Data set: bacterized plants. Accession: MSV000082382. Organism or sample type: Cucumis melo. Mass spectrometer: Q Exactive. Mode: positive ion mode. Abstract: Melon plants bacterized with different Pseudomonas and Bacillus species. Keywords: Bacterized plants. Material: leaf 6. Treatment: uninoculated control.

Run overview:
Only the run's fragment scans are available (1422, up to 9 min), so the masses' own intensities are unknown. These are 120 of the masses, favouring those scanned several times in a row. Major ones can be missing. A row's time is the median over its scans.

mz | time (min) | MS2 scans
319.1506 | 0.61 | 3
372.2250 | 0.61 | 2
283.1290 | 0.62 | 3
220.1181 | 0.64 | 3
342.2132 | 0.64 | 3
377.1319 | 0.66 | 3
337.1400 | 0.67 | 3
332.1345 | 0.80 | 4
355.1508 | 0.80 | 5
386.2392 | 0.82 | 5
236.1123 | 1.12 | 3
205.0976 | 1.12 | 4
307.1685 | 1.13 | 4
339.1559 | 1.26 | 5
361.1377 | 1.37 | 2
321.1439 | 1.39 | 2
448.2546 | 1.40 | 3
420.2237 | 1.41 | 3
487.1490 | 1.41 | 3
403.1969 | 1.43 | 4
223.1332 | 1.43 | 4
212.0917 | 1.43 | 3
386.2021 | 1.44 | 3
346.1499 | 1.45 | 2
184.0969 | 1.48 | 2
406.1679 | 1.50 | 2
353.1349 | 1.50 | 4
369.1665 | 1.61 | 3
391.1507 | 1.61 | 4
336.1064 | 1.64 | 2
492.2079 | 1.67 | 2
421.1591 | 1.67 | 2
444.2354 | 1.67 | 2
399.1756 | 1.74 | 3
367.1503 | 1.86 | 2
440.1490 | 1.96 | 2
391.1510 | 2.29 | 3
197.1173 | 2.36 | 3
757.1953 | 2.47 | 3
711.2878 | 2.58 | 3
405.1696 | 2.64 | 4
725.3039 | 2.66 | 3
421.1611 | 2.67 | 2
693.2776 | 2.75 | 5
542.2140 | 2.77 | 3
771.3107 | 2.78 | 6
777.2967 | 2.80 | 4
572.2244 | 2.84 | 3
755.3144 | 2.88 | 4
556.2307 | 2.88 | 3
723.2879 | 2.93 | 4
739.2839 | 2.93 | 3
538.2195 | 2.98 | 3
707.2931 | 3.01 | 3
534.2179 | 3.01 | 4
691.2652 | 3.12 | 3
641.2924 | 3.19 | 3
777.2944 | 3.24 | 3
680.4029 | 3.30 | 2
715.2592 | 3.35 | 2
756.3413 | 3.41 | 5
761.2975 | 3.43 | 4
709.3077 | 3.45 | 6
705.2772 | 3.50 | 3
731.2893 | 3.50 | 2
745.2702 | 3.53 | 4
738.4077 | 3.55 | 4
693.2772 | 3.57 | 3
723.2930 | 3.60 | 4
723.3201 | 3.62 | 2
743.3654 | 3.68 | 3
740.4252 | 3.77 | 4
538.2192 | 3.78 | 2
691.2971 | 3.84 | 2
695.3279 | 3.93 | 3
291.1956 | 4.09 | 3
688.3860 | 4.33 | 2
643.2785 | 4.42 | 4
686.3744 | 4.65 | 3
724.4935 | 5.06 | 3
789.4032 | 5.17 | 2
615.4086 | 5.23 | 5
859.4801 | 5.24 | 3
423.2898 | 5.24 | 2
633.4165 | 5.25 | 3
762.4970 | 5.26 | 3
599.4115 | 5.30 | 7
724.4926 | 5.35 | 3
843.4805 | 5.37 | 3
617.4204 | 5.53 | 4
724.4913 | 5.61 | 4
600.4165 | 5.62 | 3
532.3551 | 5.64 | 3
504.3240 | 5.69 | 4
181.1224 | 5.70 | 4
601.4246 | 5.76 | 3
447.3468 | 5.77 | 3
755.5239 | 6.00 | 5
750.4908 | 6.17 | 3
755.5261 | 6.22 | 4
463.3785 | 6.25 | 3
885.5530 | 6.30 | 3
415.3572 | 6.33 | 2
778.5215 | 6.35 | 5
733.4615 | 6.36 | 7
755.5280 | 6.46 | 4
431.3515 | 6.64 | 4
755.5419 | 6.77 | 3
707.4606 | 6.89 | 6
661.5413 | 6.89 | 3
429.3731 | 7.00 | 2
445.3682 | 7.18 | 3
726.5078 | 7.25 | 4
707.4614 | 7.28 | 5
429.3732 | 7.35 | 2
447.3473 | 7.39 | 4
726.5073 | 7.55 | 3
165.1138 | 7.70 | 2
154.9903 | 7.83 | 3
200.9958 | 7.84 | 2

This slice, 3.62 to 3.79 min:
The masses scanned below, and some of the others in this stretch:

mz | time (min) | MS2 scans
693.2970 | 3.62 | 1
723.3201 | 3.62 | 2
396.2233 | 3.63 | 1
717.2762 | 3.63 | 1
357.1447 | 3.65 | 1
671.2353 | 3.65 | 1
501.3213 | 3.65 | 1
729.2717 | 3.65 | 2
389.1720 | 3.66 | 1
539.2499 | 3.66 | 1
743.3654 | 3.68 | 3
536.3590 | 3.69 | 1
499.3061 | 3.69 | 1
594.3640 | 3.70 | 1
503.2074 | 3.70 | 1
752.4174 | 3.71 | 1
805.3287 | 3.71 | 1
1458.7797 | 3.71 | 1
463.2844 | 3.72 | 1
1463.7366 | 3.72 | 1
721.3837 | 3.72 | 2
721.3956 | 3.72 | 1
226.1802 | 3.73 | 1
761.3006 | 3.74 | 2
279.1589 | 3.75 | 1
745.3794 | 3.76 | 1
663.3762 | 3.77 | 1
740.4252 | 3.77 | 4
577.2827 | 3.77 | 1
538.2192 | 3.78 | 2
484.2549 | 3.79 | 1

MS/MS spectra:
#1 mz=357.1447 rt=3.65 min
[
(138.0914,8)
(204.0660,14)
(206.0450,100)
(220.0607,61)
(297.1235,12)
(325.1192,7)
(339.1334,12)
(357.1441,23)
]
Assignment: Ion formula C19H21N2O5+; adduct and structure open.
Assigned peaks:
138.0914 C8H12NO+
204.0660 C11H10NO3+
206.0450 C10H8NO4+
220.0607 C11H10NO4+
297.1235 C17H17N2O3+ loss of C2H4O2
325.1192 C18H17N2O4+ loss of CH4O
339.1334 C19H19N2O4+ loss of H2O
357.1441 C19H21N2O5+ (precursor)

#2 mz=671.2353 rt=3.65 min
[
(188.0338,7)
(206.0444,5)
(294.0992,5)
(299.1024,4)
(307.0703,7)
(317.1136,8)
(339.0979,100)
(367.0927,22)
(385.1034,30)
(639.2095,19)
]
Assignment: Ion formula probably C35H35N4O10+.
Assigned peaks:
188.0338 C10H6NO3+
206.0444 C10H8NO4+
299.1024 C16H15N2O4+
307.0703 C17H11N2O4+
317.1136 C16H17N2O5+
339.0979 C18H15N2O5+
367.0927 C19H15N2O6+
385.1034 C19H17N2O7+
639.2095 C34H31N4O9+ loss of CH4O

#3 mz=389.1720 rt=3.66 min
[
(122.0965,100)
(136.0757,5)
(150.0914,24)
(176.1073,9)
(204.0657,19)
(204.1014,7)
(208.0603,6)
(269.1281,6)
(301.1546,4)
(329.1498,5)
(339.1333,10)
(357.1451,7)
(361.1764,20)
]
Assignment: Ion formula probably C20H25N2O6+. A better scan would help confirm this.
Assigned peaks:
122.0965 C8H12N+
136.0757 C8H10NO+
150.0914 C9H12NO+
176.1073 C11H14NO+
204.0657 C11H10NO3+
204.1014 C12H14NO2+
208.0603 C10H10NO4+
269.1281 C16H17N2O2+
301.1546 C17H21N2O3+ loss of C3H4O3
329.1498 C18H21N2O4+ loss of C2H4O2
339.1333 C19H19N2O4+
357.1451 C19H21N2O5+ loss of CH4O
361.1764 C19H25N2O5+ loss of CO

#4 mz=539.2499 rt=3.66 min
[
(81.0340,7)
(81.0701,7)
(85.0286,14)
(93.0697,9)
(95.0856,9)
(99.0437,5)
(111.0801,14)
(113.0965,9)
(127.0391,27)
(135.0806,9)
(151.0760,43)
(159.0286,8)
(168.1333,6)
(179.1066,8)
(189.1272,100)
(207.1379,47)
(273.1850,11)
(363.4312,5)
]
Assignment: Candidate ion formulas, none certain: C27H39O11+, score 0.74. Assuming C27H39O11+: fragments: 273.1850 C18H25O2+, 207.1379 C13H19O2+, 189.1272 C13H17O+, 179.1066 C11H15O2+, 159.0286 C6H7O5+, 151.0760 C9H11O2+, 135.0806 C9H11O+, 127.0391 C6H7O3+, 113.0965 C7H13O+, 111.0801 C7H11O+, 99.0437 C5H7O2+, 95.0856 C7H11+, 93.0697 C7H9+, 85.0286 C4H5O2+, 81.0701 C6H9+, 81.0340 C5H5O+.

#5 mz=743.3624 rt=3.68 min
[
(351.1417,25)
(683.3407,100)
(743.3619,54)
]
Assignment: Likely Cucurbitacin B 2-O-beta-D-glucoside, CC(=O)OC(C)(C)C=CC(=O)C(C)(O)C1C(O)CC2(C)C3CC=C4C(CC(OC5OC(CO)C(O)C(O)C5O)C(=O)C4(C)C)C3(C)C(=O)CC12C or a close isomer (C38H56O13, [M+Na]+). Class: Steroids and steroid derivatives.
Chance of each structure for C38H56O13 [M+Na]+:
Cucurbitacin B 2-O-beta-D-glucoside, CC(=O)OC(C)(C)C=CC(=O)C(C)(O)C1C(O)CC2(C)C3CC=C4C(CC(OC5OC(CO)C(O)C(O)C5O)C(=O)C4(C)C)C3(C)C(=O)CC12C 0.49
CC(=O)OC(C)(C)C=CC(=O)C(C)(O)C1C(OC2OC(CO)C(O)C(O)C2O)CC2(C)C3CC=C4C(CC(O)C(=O)C4(C)C)C3(C)C(=O)CC12C 0.05
CC(=O)OC(C)(C)C=CC(=O)C(C)(O)C1C(O)CC2(C)C3CC=C4C(CC5OC6OC(CO)C(O)C(O)C6OC5(O)C4(C)C)C3(C)C(=O)CC12C 0.05
something else 0.41
Assigned peaks:
351.1417 C16H24NaO7+
683.3407 C36H52NaO11+ loss of C2H4O2
743.3619 C38H56NaO13+ (precursor)

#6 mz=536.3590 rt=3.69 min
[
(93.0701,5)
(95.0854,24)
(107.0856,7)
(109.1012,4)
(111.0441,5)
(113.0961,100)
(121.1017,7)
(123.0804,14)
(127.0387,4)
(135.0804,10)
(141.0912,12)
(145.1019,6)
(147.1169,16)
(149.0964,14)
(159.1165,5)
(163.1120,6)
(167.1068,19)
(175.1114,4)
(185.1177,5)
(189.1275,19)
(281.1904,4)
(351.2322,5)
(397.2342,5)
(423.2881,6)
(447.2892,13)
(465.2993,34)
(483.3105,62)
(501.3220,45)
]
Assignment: [M+NH4]+ of C30H46O7; best candidate, uncertain: Cucurbitacin R, CC(C)(O)CCC(=O)C(C)(O)C1C(O)CC2(C)C3CC=C4C(CC(O)C(=O)C4(C)C)C3(C)C(=O)CC12C. Class: Steroids and steroid derivatives.
Chance of each structure for C30H46O7 [M+NH4]+:
Cucurbitacin R, CC(C)(O)CCC(=O)C(C)(O)C1C(O)CC2(C)C3CC=C4C(CC(O)C(=O)C4(C)C)C3(C)C(=O)CC12C 0.55
something else 0.45
Assigned peaks:
93.0701 C7H9+
95.0854 C7H11+
107.0856 C8H11+
109.1012 C8H13+
111.0441 C6H7O2+
113.0961 C7H13O+
121.1017 C9H13+
123.0804 C8H11O+
127.0387 C6H7O3+
135.0804 C9H11O+
141.0912 C8H13O2+
145.1019 C11H13+
147.1169 C11H15+
149.0964 C10H13O+
159.1165 C12H15+
163.1120 C11H15O+
167.1068 C10H15O2+
175.1114 C12H15O+
185.1177 C10H17O3+
189.1275 C13H17O+
281.1904 C20H25O+
423.2881 C28H39O3+
447.2892 C30H39O3+
465.2993 C30H41O4+
483.3105 C30H43O5+ loss of 2 H2O + NH3
501.3220 C30H45O6+ loss of H2O + NH3

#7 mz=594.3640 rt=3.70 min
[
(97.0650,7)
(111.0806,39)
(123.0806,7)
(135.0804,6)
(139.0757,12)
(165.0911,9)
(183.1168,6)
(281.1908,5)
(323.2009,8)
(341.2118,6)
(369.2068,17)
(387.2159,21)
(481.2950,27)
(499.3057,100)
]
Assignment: [M+NH4]+ of C32H48O9; a weak lead is CC(=O)OC(C)(C)C=CC(=O)C(C)(O)C1C(O)CC2(C)C3C(O)C=C4C(CC(O)C(O)C4(C)C)C3(C)C(=O)CC12C or something close to it.
Chance of each structure for C32H48O9 [M+NH4]+:
CC(=O)OC(C)(C)C=CC(=O)C(C)(O)C1C(O)CC2(C)C3C(O)C=C4C(CC(O)C(O)C4(C)C)C3(C)C(=O)CC12C 0.34
CC(=O)OC1C(C(C)(O)C(=O)C=CC(C)(C)O)C2(C)CC(=O)C3(C)C4CC(O)C(O)C(C)(C)C4=CCC3C2(C)C1O 0.05
CC(=O)OC(C)(C)C=CC(=O)C(C)(O)C1C(O)CC2(C)C3CC=C(C(C)C)C(CC(=O)CO)C3(CO)C(=O)CC12C 0.04
CC(=O)OC1C(O)C(C(C)(O)C(=O)C=CC(C)(C)O)C2(C)CC(=O)C3(C)C4CC(O)C(O)C(C)(C)C4=CCC3C12C 0.04
something else 0.53
Assigned peaks:
97.0650 C6H9O+
111.0806 C7H11O+
123.0806 C8H11O+
135.0804 C9H11O+
139.0757 C8H11O2+
165.0911 C10H13O2+
183.1168 C14H15+
281.1908 C20H25O+
323.2009 C22H27O2+
341.2118 C22H29O3+
387.2159 C23H31O5+
481.2950 C30H41O5+
499.3057 C30H43O6+

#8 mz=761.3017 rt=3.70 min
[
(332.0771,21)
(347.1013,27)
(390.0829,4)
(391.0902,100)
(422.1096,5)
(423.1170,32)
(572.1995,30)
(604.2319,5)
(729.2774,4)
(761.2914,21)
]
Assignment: Ion formula probably C36H50NaO16+. A better scan would help confirm this.

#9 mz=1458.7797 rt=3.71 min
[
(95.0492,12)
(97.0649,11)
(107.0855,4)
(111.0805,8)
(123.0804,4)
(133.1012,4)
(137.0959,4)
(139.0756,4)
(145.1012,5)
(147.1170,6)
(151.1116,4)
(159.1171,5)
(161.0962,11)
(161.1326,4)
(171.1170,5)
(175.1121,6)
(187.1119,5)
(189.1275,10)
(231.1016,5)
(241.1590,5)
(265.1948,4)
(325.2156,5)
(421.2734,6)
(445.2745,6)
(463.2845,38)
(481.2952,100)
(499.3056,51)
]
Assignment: [2M+NH4]+ of C38H56O13; a weak lead is Cucurbitacin B 2-O-beta-D-glucoside, CC(=O)OC(C)(C)C=CC(=O)C(C)(O)C1C(O)CC2(C)C3CC=C4C(CC(OC5OC(CO)C(O)C(O)C5O)C(=O)C4(C)C)C3(C)C(=O)CC12C or something close to it. Class: Steroids and steroid derivatives. This ion alone may not settle the call.
Assigned peaks:
95.0492 C6H7O+
97.0649 C6H9O+
107.0855 C8H11+
111.0805 C7H11O+
123.0804 C8H11O+
133.1012 C10H13+
137.0959 C9H13O+
139.0756 C8H11O2+
145.1012 C11H13+
147.1170 C11H15+
151.1116 C10H15O+
159.1171 C12H15+
161.0962 C11H13O+
161.1326 C12H17+
171.1170 C13H15+
175.1121 C12H15O+
187.1119 C13H15O+
189.1275 C13H17O+
231.1016 C14H15O3+
241.1590 C17H21O+
265.1948 C20H25+
325.2156 C22H29O2+
421.2734 C28H37O3+
445.2745 C30H37O3+
463.2845 C30H39O4+
481.2952 C30H41O5+
499.3056 C30H43O6+

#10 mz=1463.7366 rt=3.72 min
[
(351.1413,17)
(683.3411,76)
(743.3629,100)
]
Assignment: Appears at about the same time as scan 5, and the two masses fit one molecule, C38H56O13, as [M+Na]+ there and [2M+Na]+ here. The ion is then C76H112NaO26+.

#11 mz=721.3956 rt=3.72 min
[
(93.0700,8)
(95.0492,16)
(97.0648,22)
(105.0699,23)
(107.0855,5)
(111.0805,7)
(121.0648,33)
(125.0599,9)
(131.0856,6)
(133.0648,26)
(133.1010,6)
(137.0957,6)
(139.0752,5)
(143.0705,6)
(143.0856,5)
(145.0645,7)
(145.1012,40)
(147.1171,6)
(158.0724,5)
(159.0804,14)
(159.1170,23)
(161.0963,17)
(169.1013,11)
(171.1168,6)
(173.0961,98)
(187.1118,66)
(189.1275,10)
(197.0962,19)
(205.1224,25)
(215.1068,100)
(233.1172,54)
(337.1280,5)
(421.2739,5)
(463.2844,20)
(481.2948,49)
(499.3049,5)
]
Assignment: Candidate ion formulas, none certain: C42H57O10+, score 0.72. If right, neutral C42H56O10, [M+H]+. Assuming C42H57O10+: peaks explained: 499.3049 C30H43O6+, 481.2948 C30H41O5+, 463.2844 C30H39O4+, 421.2739 C28H37O3+, 337.1280 C17H21O7+, 233.1172 C14H17O3+, 215.1068 C14H15O2+, 205.1224 C13H17O2+, 197.0962 C14H13O+, 189.1275 C13H17O+, 187.1118 C13H15O+, 173.0961 C12H13O+, 171.1168 C13H15+, 169.1013 C13H13+, 161.0963 C11H13O+, 159.1170 C12H15+, 159.0804 C11H11O+, 147.1171 C11H15+, 145.1012 C11H13+, 145.0645 C10H9O+, 143.0856 C11H11+, 143.0705 C7H11O3+, 139.0752 C8H11O2+, 137.0957 C9H13O+, 133.1010 C10H13+, 133.0648 C9H9O+, 131.0856 C10H11+, 125.0599 C7H9O2+, 121.0648 C8H9O+, 111.0805 C7H11O+, 107.0855 C8H11+, 105.0699 C8H9+, 97.0648 C6H9O+, 95.0492 C6H7O+, 93.0700 C7H9+.

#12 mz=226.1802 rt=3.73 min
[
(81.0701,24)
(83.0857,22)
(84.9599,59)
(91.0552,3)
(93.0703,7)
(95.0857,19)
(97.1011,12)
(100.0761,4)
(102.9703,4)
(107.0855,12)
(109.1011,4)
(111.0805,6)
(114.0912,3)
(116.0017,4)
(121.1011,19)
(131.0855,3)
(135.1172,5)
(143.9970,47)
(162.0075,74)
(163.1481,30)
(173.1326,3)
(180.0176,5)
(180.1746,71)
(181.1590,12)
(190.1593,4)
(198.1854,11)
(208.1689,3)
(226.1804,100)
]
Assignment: Ion formula probably C13H24NO2+.
Assigned peaks:
81.0701 C6H9+
83.0857 C6H11+
91.0552 C7H7+
93.0703 C7H9+
95.0857 C7H11+
97.1011 C7H13+
100.0761 C5H10NO+
107.0855 C8H11+
109.1011 C8H13+
111.0805 C7H11O+
114.0912 C6H12NO+
121.1011 C9H13+
131.0855 C10H11+
135.1172 C10H15+ loss of C3H9NO2
163.1481 C12H19+ loss of CH5NO2
173.1326 C13H17+ loss of 2 H2O + NH3
180.1746 C12H22N+ loss of CH2O2
181.1590 C12H21O+ loss of CH3NO
190.1593 C13H20N+ loss of 2 H2O
198.1854 C12H24NO+ loss of CO
208.1689 C13H22NO+ loss of H2O
226.1804 C13H24NO2+ (precursor)

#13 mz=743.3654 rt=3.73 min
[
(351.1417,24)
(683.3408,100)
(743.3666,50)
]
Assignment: [M+Na]+ of C38H56O13; a weak lead is Cucurbitacin B 2-O-beta-D-glucoside, CC(=O)OC(C)(C)C=CC(=O)C(C)(O)C1C(O)CC2(C)C3CC=C4C(CC(OC5OC(CO)C(O)C(O)C5O)C(=O)C4(C)C)C3(C)C(=O)CC12C or something close to it. A better scan would help confirm this.
Chance of each structure for C38H56O13 [M+Na]+:
Cucurbitacin B 2-O-beta-D-glucoside, CC(=O)OC(C)(C)C=CC(=O)C(C)(O)C1C(O)CC2(C)C3CC=C4C(CC(OC5OC(CO)C(O)C(O)C5O)C(=O)C4(C)C)C3(C)C(=O)CC12C 0.35
CC(=O)OC(C)(C)C=CC(=O)C(C)(O)C1C(OC2OC(CO)C(O)C(O)C2O)CC2(C)C3CC=C4C(CC(O)C(=O)C4(C)C)C3(C)C(=O)CC12C 0.04
CC(=O)OC(C)(C)C=CC(=O)C(C)(O)C1C(O)CC2(C)C3CC=C4C(CC5OC6OC(CO)C(O)C(O)C6OC5(O)C4(C)C)C3(C)C(=O)CC12C 0.03
something else 0.58
Assigned peaks:
351.1417 C16H24NaO7+
683.3408 C36H52NaO11+ loss of C2H4O2
743.3666 C38H56NaO13+ (precursor)

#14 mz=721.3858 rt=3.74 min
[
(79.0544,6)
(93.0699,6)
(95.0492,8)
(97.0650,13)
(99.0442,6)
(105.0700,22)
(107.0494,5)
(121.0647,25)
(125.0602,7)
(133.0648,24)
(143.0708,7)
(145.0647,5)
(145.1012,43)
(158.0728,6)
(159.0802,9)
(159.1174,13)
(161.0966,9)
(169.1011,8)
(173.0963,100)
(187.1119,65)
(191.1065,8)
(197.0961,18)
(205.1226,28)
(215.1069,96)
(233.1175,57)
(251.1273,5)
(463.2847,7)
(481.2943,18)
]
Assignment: Elutes with scan 5, and together they fit one molecule, C38H56O13, as [M+Na]+ there and [M+H]+ here. From this scan alone: By mass alone: 169.1011 C13H13+, 159.1174 C12H15+, 145.1012 C11H13+, 143.0708 C7H11O3+, 125.0602 C7H9O2+, 121.0647 C8H9O+, 107.0494 C7H7O+, 105.0700 C8H9+, 99.0442 C5H7O2+, 97.0650 C6H9O+, 95.0492 C6H7O+, 93.0699 C7H9+, 79.0544 C6H7+. Candidate ion formulas, none certain: C42H58O8P+, score 0.16.

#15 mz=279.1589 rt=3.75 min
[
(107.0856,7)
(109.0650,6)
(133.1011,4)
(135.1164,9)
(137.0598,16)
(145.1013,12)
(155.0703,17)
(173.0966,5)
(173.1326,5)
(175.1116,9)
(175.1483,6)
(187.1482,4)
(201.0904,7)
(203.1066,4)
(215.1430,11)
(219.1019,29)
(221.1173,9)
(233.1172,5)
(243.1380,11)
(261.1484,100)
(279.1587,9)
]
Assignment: Ion C16H23O4+, likely [M+H]+ of C16H22O4; structure open.
Assigned peaks:
107.0856 C8H11+
109.0650 C7H9O+
133.1011 C10H13+
135.1164 C10H15+
137.0598 C8H9O2+
145.1013 C11H13+
155.0703 C8H11O3+
173.0966 C12H13O+
173.1326 C13H17+
175.1116 C12H15O+
175.1483 C13H19+
187.1482 C14H19+ loss of C2H4O4
201.0904 C13H13O2+
203.1066 C13H15O2+ loss of C3H8O2
215.1430 C15H19O+ loss of CH2O2 + H2O
219.1019 C13H15O3+ loss of C3H8O
221.1173 C13H17O3+ loss of C3H6O
233.1172 C14H17O3+ loss of C2H6O
243.1380 C16H19O2+ loss of 2 H2O
261.1484 C16H21O3+ loss of H2O
279.1587 C16H23O4+ (precursor)

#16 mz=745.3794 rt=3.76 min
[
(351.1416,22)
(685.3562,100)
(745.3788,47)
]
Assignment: [M+Na]+ of C38H58O13; a weak lead is Arvenin II, CC(=O)OC(C)(C)CCC(=O)C(C)(O)C1C(O)CC2(C)C3CC=C4C(CC(OC5OC(CO)C(O)C(O)C5O)C(=O)C4(C)C)C3(C)C(=O)CC12C or something close to it. A better scan would help confirm this.
Chance of each structure for C38H58O13 [M+Na]+:
Arvenin II, CC(=O)OC(C)(C)CCC(=O)C(C)(O)C1C(O)CC2(C)C3CC=C4C(CC(OC5OC(CO)C(O)C(O)C5O)C(=O)C4(C)C)C3(C)C(=O)CC12C 0.42
something else 0.58
Assigned peaks:
351.1416 C16H24NaO7+
685.3562 C36H54NaO11+ loss of C2H4O2
745.3788 C38H58NaO13+ (precursor)

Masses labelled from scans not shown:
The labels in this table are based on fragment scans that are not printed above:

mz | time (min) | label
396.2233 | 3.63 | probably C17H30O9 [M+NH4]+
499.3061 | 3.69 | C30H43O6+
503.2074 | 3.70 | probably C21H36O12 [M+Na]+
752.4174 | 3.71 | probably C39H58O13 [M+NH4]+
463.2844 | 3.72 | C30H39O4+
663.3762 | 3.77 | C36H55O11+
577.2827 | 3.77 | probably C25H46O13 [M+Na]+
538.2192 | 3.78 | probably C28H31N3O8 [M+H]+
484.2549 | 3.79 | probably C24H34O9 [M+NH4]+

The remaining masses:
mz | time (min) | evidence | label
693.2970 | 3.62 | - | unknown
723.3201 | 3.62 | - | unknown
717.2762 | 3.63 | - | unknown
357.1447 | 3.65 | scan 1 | C19H21N2O5+
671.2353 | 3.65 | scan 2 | tentatively C35H35N4O10+
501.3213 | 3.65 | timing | probably [M+H-H2O]+ of the molecule that gives 536.3590 (tentatively Cucurbitacin R)
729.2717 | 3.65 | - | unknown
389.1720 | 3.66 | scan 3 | tentatively C20H25N2O6+
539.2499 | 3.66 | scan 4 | unknown
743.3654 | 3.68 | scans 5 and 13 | likely Cucurbitacin B 2-O-beta-D-glucoside or an isomer, C38H56O13 [M+Na]+
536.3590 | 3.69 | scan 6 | tentatively Cucurbitacin R, C30H46O7 [M+NH4]+
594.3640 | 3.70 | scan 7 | tentatively CC(=O)OC(C)(C)C=CC(=O)C(C)(O)C1C(O)CC2(C)C3C(O)C=C4C(CC(O)C(O)C4(C)C)C3(C)C(=O)CC12C or an isomer, C32H48O9 [M+NH4]+
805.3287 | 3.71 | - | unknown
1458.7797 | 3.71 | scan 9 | tentatively Cucurbitacin B 2-O-beta-D-glucoside or an isomer, C38H56O13 [2M+NH4]+
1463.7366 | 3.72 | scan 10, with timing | probably [2M+Na]+ of the molecule that gives 743.3654 (likely Cucurbitacin B 2-O-beta-D-glucoside or an isomer)
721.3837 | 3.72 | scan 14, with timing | probably [M+H]+ of the molecule that gives 743.3654 (likely Cucurbitacin B 2-O-beta-D-glucoside or an isomer)
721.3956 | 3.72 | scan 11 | unknown
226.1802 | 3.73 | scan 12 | tentatively C13H24NO2+
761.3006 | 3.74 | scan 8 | tentatively C36H50NaO16+
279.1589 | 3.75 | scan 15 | probably C16H22O4 [M+H]+
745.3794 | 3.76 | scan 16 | tentatively Arvenin II or an isomer, C38H58O13 [M+Na]+
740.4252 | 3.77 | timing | probably [M+NH4]+ of the molecule that gives 745.3794 (tentatively Arvenin II or an isomer)

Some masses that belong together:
- At 3.68 min, 3 masses probably come from one molecule, likely Cucurbitacin B 2-O-beta-D-glucoside or an isomer (C38H56O13): 743.3654 [M+Na]+, 721.3837 [M+H]+ and 1463.7366 [2M+Na]+.
- At 3.69 min, 2 masses probably come from one molecule, tentatively Cucurbitacin R (C30H46O7): 536.3590 [M+NH4]+ and 501.3213 [M+H-H2O]+.
- At 3.76 min, 2 masses probably come from one molecule, tentatively Arvenin II or an isomer (C38H58O13): 745.3794 [M+Na]+ and 740.4252 [M+NH4]+.